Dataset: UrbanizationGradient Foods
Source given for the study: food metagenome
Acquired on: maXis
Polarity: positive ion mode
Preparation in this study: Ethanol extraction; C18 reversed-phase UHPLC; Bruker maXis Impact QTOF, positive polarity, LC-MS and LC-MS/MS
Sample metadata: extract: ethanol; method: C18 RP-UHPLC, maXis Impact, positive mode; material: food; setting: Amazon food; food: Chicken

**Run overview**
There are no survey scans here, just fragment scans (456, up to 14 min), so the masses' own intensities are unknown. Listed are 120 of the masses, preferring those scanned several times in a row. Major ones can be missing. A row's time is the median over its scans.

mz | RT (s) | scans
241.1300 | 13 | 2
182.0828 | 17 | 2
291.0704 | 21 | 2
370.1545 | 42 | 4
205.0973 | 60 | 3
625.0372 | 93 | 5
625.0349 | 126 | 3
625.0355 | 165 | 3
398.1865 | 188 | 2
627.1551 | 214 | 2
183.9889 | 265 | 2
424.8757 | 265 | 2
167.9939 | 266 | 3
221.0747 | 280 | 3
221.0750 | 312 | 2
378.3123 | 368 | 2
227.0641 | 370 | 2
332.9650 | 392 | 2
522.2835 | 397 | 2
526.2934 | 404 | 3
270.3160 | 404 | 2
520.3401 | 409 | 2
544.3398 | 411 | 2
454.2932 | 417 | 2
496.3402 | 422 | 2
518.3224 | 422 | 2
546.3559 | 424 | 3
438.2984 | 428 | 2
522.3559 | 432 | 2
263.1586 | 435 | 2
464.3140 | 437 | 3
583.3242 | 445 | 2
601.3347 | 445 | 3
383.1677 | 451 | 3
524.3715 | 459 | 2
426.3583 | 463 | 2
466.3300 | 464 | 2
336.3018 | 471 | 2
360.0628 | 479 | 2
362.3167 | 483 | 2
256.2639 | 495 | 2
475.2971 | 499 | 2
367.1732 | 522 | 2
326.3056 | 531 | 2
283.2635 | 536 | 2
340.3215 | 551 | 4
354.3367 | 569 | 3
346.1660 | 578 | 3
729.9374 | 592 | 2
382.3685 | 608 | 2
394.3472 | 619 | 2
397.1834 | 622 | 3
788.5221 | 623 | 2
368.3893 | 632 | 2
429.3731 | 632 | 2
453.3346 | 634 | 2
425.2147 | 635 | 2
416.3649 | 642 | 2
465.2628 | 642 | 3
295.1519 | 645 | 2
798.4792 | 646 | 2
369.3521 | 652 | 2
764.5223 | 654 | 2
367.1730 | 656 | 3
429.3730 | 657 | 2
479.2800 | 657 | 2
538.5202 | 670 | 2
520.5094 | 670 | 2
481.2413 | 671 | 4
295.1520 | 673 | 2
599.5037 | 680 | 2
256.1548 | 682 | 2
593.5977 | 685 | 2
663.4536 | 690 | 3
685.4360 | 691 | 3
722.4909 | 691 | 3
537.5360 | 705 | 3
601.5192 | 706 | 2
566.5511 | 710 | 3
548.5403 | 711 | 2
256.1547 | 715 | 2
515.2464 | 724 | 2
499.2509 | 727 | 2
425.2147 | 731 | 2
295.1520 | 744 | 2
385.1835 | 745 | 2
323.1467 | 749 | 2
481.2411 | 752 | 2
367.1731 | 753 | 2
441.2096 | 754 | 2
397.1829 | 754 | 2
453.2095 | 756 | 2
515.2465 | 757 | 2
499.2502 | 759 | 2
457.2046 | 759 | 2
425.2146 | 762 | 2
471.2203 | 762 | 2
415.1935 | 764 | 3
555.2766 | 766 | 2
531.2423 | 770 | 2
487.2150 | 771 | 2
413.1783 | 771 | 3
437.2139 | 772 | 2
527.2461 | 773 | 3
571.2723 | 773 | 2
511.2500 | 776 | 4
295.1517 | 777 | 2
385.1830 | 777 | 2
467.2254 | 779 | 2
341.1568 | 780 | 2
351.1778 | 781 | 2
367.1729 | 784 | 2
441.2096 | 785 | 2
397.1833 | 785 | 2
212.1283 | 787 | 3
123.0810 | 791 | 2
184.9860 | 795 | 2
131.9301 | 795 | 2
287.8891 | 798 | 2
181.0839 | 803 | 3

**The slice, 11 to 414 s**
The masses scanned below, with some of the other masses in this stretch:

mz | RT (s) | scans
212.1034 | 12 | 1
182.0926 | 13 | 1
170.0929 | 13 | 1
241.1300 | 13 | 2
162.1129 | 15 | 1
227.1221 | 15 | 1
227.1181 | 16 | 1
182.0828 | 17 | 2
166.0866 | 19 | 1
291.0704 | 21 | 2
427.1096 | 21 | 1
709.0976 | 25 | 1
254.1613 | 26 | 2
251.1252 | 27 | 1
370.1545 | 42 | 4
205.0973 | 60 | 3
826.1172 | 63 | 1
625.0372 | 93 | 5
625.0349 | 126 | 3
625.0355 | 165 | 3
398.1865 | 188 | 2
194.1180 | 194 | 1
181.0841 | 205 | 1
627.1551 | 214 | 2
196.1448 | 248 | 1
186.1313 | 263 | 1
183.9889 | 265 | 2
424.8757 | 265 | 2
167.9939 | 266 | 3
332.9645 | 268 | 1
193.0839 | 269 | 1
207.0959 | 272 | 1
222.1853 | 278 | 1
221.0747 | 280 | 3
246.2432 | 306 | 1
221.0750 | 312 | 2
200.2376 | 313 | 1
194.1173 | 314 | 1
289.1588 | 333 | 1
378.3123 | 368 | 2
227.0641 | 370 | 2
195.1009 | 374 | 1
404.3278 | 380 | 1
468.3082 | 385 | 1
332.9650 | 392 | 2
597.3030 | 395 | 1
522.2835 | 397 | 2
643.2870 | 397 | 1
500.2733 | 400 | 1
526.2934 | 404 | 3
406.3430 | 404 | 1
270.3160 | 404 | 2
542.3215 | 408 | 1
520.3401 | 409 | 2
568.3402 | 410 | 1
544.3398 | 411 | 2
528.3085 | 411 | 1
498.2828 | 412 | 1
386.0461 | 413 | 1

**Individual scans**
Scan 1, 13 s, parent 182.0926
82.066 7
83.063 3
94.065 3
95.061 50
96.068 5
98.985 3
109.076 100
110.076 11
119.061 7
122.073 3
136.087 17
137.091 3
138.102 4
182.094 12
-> Ion C8H12N3O2+, likely [M+H]+ of C8H11N3O2; structure open. Likely class: Carboxylic acids and derivatives.
Chance of each structure for C8H11N3O2 [M+H]+:
- CC1NC(C(=O)O)Cc2[nH]cnc21 36%
- CC1(C(=O)O)Cc2nc[nH]c2CN1 10%
- CC1(C(=O)O)NCCc2[nH]cnc21 4%
- Cn1cnc2c1CC(C(=O)O)NC2 3%
- not listed 47%

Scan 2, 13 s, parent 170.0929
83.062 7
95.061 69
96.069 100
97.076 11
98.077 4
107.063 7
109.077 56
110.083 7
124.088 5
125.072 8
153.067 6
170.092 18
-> Fragment formulas: 109.077 C6H9N2+, 95.061 C5H7N2+. Putatively 3-methylhistidine (C7H11N3O2, [M+H]+): Cn1cncc1CC(N)C(=O)O Alternative with the same formula: 1-Methyl-L-histidine (Cn1cnc(CC(N)C(=O)O)c1).

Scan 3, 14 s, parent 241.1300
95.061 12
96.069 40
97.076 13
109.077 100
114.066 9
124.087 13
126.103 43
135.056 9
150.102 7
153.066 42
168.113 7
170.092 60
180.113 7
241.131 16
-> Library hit: Anserine; C10H16N4O3; [M+H]+; Cn1cncc1CC(NC(=O)CCN)C(=O)O. Belongs to Organic acids and derivatives / Peptidomimetics.

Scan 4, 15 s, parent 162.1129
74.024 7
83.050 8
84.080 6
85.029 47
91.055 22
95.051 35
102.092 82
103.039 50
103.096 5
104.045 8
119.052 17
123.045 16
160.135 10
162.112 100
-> Fragment formulas: 103.039 C4H7O3+, 102.092 C5H12NO+, 91.055 C7H7+, 85.029 C4H5O2+. Composition C7H16NO3+; not identified further.

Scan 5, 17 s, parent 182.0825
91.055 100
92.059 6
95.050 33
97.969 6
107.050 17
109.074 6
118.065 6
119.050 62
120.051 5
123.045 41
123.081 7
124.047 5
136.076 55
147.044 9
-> Mass differences fit CH2O2 to 136.076, C2H5NO2 to 107.050. [M+H]+ of C9H11NO3, probably Tyrosine, NC(Cc1ccc(O)cc1)C(=O)O. Likely class: Carboxylic acids and derivatives.
Chance of each structure for C9H11NO3 [M+H]+:
- Tyrosine, NC(Cc1ccc(O)cc1)C(=O)O 89%
- not listed 11%

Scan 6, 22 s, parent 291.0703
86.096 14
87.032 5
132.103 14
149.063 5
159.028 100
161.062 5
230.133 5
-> Mass differences fit C5H8O4 to 159.028. Tentative composition C10H12N4NaO5+.
Chance of each structure for C10H12N4O5 [M+Na]+:
- Inosine, O=c1nc[nH]c2c1ncn2C1OC(CO)C(O)C1O 48%
- not listed 52%

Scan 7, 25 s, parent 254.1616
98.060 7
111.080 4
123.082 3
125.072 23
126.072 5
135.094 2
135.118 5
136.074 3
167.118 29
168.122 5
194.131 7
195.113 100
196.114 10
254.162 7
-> [M+H]+ of C11H19N5O2; a weak lead is Verpacamide A, NC(N)=NCCCC1NC(=O)C2CCCN2C1=O or something close to it. Likely class: Carboxylic acids and derivatives.

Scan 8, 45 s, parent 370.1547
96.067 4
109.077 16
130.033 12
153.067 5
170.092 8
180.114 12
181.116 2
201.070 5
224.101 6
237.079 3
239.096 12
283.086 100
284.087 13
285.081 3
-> Assigned product ions: 283.086 C11H15N4O3S+, 109.077 C6H9N2+. Ion C15H24N5O4S+, likely [M+H]+ of C15H23N5O4S; structure open.
Chance of each structure for C15H23N5O4S [M+H]+:
- Cn1cncc1CC(NC(=O)CCNC(=S)N1CCOCC1)C(=O)O (in silico) 21%
- not listed 79%

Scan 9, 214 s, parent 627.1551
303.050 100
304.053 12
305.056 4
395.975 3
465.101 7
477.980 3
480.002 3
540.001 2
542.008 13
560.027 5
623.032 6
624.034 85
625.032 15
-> Mass differences fit C12H20O10 to 303.050. Composition C27H31O17+; not identified further. This scan alone may not settle the call. Some main peaks are unassigned, so the spectrum may be mixed.

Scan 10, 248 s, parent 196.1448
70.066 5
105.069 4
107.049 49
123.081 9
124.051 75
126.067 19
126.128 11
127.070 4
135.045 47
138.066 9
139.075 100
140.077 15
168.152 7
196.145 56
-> Ion C10H18N3O+, likely [M+H]+ of C10H17N3O; structure open.
Chance of each structure for C10H17N3O [M+H]+:
- CCCCCC=C1C(=O)NC(=N)N1C (in silico) 15%
- 4-[[methyl(pentyl)amino]methylidene]-1H-imidazol-5-one, CCCCCN(C)C=C1N=CNC1=O 6%
- 2-amino-4-methyl-5-(3-methylbutyl)-1H-pyrimidin-6-one, Cc1nc(N)[nH]c(=O)c1CCC(C)C 4%
- not listed 75%

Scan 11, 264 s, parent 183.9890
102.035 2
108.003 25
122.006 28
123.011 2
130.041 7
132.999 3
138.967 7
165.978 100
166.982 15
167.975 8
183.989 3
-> Mass differences fit H2O to 165.978. [M+H]+ of C7H5NOS2; best candidate, uncertain: 2-hydroxysulfanyl-1,3-benzothiazole, OSc1nc2ccccc2s1.
Chance of each structure for C7H5NOS2 [M+H]+:
- 2-hydroxysulfanyl-1,3-benzothiazole, OSc1nc2ccccc2s1 60%
- not listed 40%

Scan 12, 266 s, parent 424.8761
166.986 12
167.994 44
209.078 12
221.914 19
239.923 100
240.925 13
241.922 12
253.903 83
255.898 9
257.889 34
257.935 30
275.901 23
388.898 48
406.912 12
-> Likely inorganic or metal-containing ion.

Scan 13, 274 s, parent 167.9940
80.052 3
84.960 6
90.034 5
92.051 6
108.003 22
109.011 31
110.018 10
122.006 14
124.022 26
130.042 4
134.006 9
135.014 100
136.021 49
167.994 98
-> Peaks explained: 134.006 C7H4NS+, 124.022 C6H6NS+, 122.006 C6H4NS+, 109.011 C6H5S+, 92.051 C6H6N+, 90.034 C6H4N+. [M+H]+ of C7H5NS2, probably 2-Mercaptobenzothiazole, Sc1nc2ccccc2s1.
Chance of each structure for C7H5NS2 [M+H]+:
- 2-Mercaptobenzothiazole, Sc1nc2ccccc2s1 75%
- not listed 25%

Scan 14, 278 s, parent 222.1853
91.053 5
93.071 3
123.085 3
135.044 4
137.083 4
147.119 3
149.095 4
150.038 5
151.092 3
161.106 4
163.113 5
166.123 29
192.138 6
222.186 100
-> Composition C14H24NO+; not identified further.

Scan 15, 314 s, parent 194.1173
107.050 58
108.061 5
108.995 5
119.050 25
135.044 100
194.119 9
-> Composition C11H16NO2+; not identified further.

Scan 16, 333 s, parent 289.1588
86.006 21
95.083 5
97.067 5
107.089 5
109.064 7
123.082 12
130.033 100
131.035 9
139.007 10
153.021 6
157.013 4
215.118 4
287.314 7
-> Formula candidates: C13H25N2O3S+, score 0.33. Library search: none.

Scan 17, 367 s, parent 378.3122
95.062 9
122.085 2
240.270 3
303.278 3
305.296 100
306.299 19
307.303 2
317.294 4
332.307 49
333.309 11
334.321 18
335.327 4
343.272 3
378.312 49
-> Ion C22H40N3O2+, likely [M+H]+ of C22H39N3O2; structure open.
Chance of each structure for C22H39N3O2 [M+H]+:
- CCCCCCCCCCCCCCCC1NC(C(=O)O)Cc2[nH]cnc21 (in silico) 19%
- not listed 81%

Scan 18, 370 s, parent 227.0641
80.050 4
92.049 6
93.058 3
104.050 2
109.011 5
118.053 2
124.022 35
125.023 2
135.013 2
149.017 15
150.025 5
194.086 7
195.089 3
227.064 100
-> Mass differences fit C6H6 to 149.017. [M+H]+ of C13H10N2S; best candidate, uncertain: N-phenyl-1,3-benzothiazol-2-amine, c1ccc(Nc2nc3ccccc3s2)cc1. Likely class: Benzothiazoles.
Chance of each structure for C13H10N2S [M+H]+:
- N-phenyl-1,3-benzothiazol-2-amine, c1ccc(Nc2nc3ccccc3s2)cc1 56%
- not listed 44%

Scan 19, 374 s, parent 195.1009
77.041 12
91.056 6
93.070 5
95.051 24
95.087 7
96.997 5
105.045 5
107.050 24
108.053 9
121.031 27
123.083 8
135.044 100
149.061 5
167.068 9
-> Fragments with one fitting formula: 107.050 C7H7O+, 93.070 C7H9+. Formula candidates: C11H15O3+, score 0.18. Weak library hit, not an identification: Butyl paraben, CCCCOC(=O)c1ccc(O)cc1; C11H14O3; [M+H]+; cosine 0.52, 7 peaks.

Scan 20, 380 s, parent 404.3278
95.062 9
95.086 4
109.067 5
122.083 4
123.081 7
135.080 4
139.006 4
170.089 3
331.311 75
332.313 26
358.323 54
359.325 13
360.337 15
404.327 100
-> Peaks explained: 360.337 C23H42N3+, 358.323 C23H40N3+, 331.311 C22H39N2+, 95.062 C5H7N2+. Ion C24H42N3O2+, likely [M+H]+ of C24H41N3O2; structure open. Likely class: Carboxylic acids and derivatives.
Chance of each structure for C24H41N3O2 [M+H]+:
- CCCCCCCCC=CCCCCCCCC1NC(C(=O)O)Cc2[nH]cnc21 (in silico) 20%
- not listed 80%

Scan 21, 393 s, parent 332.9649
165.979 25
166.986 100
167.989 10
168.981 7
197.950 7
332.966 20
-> Likely inorganic or metal-containing ion.

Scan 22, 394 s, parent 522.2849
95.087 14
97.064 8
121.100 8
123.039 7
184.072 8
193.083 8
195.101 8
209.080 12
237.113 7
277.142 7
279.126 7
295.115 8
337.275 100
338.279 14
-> Tentative composition C24H45NO9P+. This scan alone may not settle the call.

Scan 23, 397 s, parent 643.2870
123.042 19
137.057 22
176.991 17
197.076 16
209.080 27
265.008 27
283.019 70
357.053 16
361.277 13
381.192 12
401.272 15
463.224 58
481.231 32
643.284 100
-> Mass differences fit C6H12O6 to 463.224. Peaks explained: 463.224 C23H37NaO6P+, 401.272 C25H37O4+, 283.019 C6H13NaO9P+, 265.008 C6H11NaO8P+. Tentatively the lipid LPI 20:4 (C29H49O12P, [M+Na]+).

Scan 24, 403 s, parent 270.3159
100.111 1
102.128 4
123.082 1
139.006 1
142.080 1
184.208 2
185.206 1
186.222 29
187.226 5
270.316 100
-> Composition C18H40N+; not identified further. Likely class: Organonitrogen compounds. This scan alone may not settle the call.

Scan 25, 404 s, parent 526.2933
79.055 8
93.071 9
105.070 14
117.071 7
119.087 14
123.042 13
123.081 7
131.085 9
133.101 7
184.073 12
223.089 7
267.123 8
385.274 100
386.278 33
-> Composition C27H45NO7P+; not identified further. Likely class: Glycerophospholipids.

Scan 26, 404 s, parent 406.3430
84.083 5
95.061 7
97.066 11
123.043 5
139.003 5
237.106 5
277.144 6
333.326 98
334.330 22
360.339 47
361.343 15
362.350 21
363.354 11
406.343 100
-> Mass differences fit CH2O2 to 360.339. Fragments with one fitting formula: 95.061 C5H7N2+. Formula candidates: C24H44N3O2+, score 0.19. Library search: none.

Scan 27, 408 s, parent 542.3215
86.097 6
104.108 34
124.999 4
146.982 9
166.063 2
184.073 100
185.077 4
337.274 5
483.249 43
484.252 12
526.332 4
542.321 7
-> Assigned ions: 483.249 C23H41NaO7P+, 146.982 C2H5NaO4P+, 104.108 C5H14NO+, 86.097 C5H12N+. Composition C26H50NNaO7P+; not identified further. Likely class: Glycerophospholipids.

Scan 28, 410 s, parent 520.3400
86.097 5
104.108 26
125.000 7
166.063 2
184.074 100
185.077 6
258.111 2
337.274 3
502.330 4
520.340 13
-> Assigned ions: 184.074 C5H15NO4P+, 104.108 C5H14NO+. Fragments are those of a lysophosphatidylcholine. Mass fits LPC 18:2, C26H50NO7P, as [M+H]+. The chain is known only by its carbons and double bonds.

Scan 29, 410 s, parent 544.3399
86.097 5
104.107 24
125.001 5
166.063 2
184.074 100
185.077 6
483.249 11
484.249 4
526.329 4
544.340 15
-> Lipid: LPC 20:4 (C28H50NO7P, [M+H]+).

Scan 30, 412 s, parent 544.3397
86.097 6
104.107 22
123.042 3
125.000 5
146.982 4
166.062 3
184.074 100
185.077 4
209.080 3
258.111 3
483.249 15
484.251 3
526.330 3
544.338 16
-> Likely the lipid LPC 20:4 (C28H50NO7P, [M+H]+).

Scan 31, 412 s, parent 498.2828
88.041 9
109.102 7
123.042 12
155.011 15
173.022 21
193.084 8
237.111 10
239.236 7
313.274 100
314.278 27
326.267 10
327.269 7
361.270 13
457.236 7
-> Peaks explained: 313.274 C19H37O3+, 173.022 C3H10O6P+, 155.011 C3H8O5P+, 109.102 C8H13+. Composition C22H45NO9P+; not identified further. Likely class: Glycerophospholipids.

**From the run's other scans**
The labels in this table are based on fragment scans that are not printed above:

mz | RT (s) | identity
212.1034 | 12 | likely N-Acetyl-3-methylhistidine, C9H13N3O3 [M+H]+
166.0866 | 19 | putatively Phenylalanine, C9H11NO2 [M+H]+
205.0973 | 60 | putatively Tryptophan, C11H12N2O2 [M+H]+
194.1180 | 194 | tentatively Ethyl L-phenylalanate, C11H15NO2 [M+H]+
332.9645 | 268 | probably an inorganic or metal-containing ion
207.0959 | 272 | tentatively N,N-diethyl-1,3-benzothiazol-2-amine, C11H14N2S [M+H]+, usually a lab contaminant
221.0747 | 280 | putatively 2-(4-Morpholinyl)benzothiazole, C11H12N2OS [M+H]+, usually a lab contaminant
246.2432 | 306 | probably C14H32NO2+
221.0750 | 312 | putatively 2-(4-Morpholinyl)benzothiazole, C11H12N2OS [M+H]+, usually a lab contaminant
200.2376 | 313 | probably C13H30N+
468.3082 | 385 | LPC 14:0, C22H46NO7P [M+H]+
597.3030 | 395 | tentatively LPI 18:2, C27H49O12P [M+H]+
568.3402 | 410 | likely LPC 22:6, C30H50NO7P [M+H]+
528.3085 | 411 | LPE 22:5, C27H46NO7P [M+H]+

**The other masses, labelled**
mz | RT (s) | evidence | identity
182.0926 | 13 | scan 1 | probably C8H11N3O2 [M+H]+
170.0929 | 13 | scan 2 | putatively 3-methylhistidine or an isomer, C7H11N3O2 [M+H]+
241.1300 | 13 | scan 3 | putatively Anserine, C10H16N4O3 [M+H]+
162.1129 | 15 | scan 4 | C7H16NO3+
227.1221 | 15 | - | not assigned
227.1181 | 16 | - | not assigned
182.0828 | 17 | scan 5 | likely Tyrosine, C9H11NO3 [M+H]+
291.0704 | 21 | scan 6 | tentatively C10H12N4NaO5+
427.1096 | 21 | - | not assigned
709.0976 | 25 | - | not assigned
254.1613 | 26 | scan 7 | tentatively Verpacamide A or an isomer, C11H19N5O2 [M+H]+
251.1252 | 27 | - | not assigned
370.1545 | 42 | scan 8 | probably C15H23N5O4S [M+H]+
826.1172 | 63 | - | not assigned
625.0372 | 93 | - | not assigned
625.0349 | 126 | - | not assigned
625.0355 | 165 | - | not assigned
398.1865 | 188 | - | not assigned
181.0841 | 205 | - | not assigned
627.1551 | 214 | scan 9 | probably C27H31O17+ (the spectrum may be mixed)
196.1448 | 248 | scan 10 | probably C10H17N3O [M+H]+
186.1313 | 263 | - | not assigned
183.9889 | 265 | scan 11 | tentatively 2-hydroxysulfanyl-1,3-benzothiazole, C7H5NOS2 [M+H]+, usually a lab contaminant
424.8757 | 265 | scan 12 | probably an inorganic or metal-containing ion
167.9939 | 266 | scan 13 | likely 2-Mercaptobenzothiazole, C7H5NS2 [M+H]+, usually a lab contaminant
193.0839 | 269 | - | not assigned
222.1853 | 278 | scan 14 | C14H24NO+
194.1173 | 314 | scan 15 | C11H16NO2+
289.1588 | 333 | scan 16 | not assigned
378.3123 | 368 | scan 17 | probably C22H39N3O2 [M+H]+
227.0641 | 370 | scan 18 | tentatively N-phenyl-1,3-benzothiazol-2-amine, C13H10N2S [M+H]+, usually a lab contaminant
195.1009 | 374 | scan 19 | not assigned
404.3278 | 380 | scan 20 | probably C24H41N3O2 [M+H]+
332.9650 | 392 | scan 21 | probably an inorganic or metal-containing ion
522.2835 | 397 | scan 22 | tentatively C24H45NO9P+
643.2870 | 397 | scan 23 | tentatively LPI 20:4, C29H49O12P [M+Na]+
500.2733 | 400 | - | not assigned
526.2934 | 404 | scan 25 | C27H45NO7P+
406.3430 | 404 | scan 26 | not assigned
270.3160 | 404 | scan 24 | probably C18H40N+
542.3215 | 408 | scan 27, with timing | probably [M+Na]+ of the molecule that gives 520.3401 (LPC 18:2)
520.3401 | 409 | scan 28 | LPC 18:2, C26H50NO7P [M+H]+
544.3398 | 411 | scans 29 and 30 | LPC 20:4, C28H50NO7P [M+H]+
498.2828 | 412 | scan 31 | C22H45NO9P+
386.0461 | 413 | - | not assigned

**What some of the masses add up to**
- At 409 s, 2 masses probably come from one molecule, LPC 18:2 (C26H50NO7P): 520.3401 [M+H]+ and 542.3215 [M+Na]+.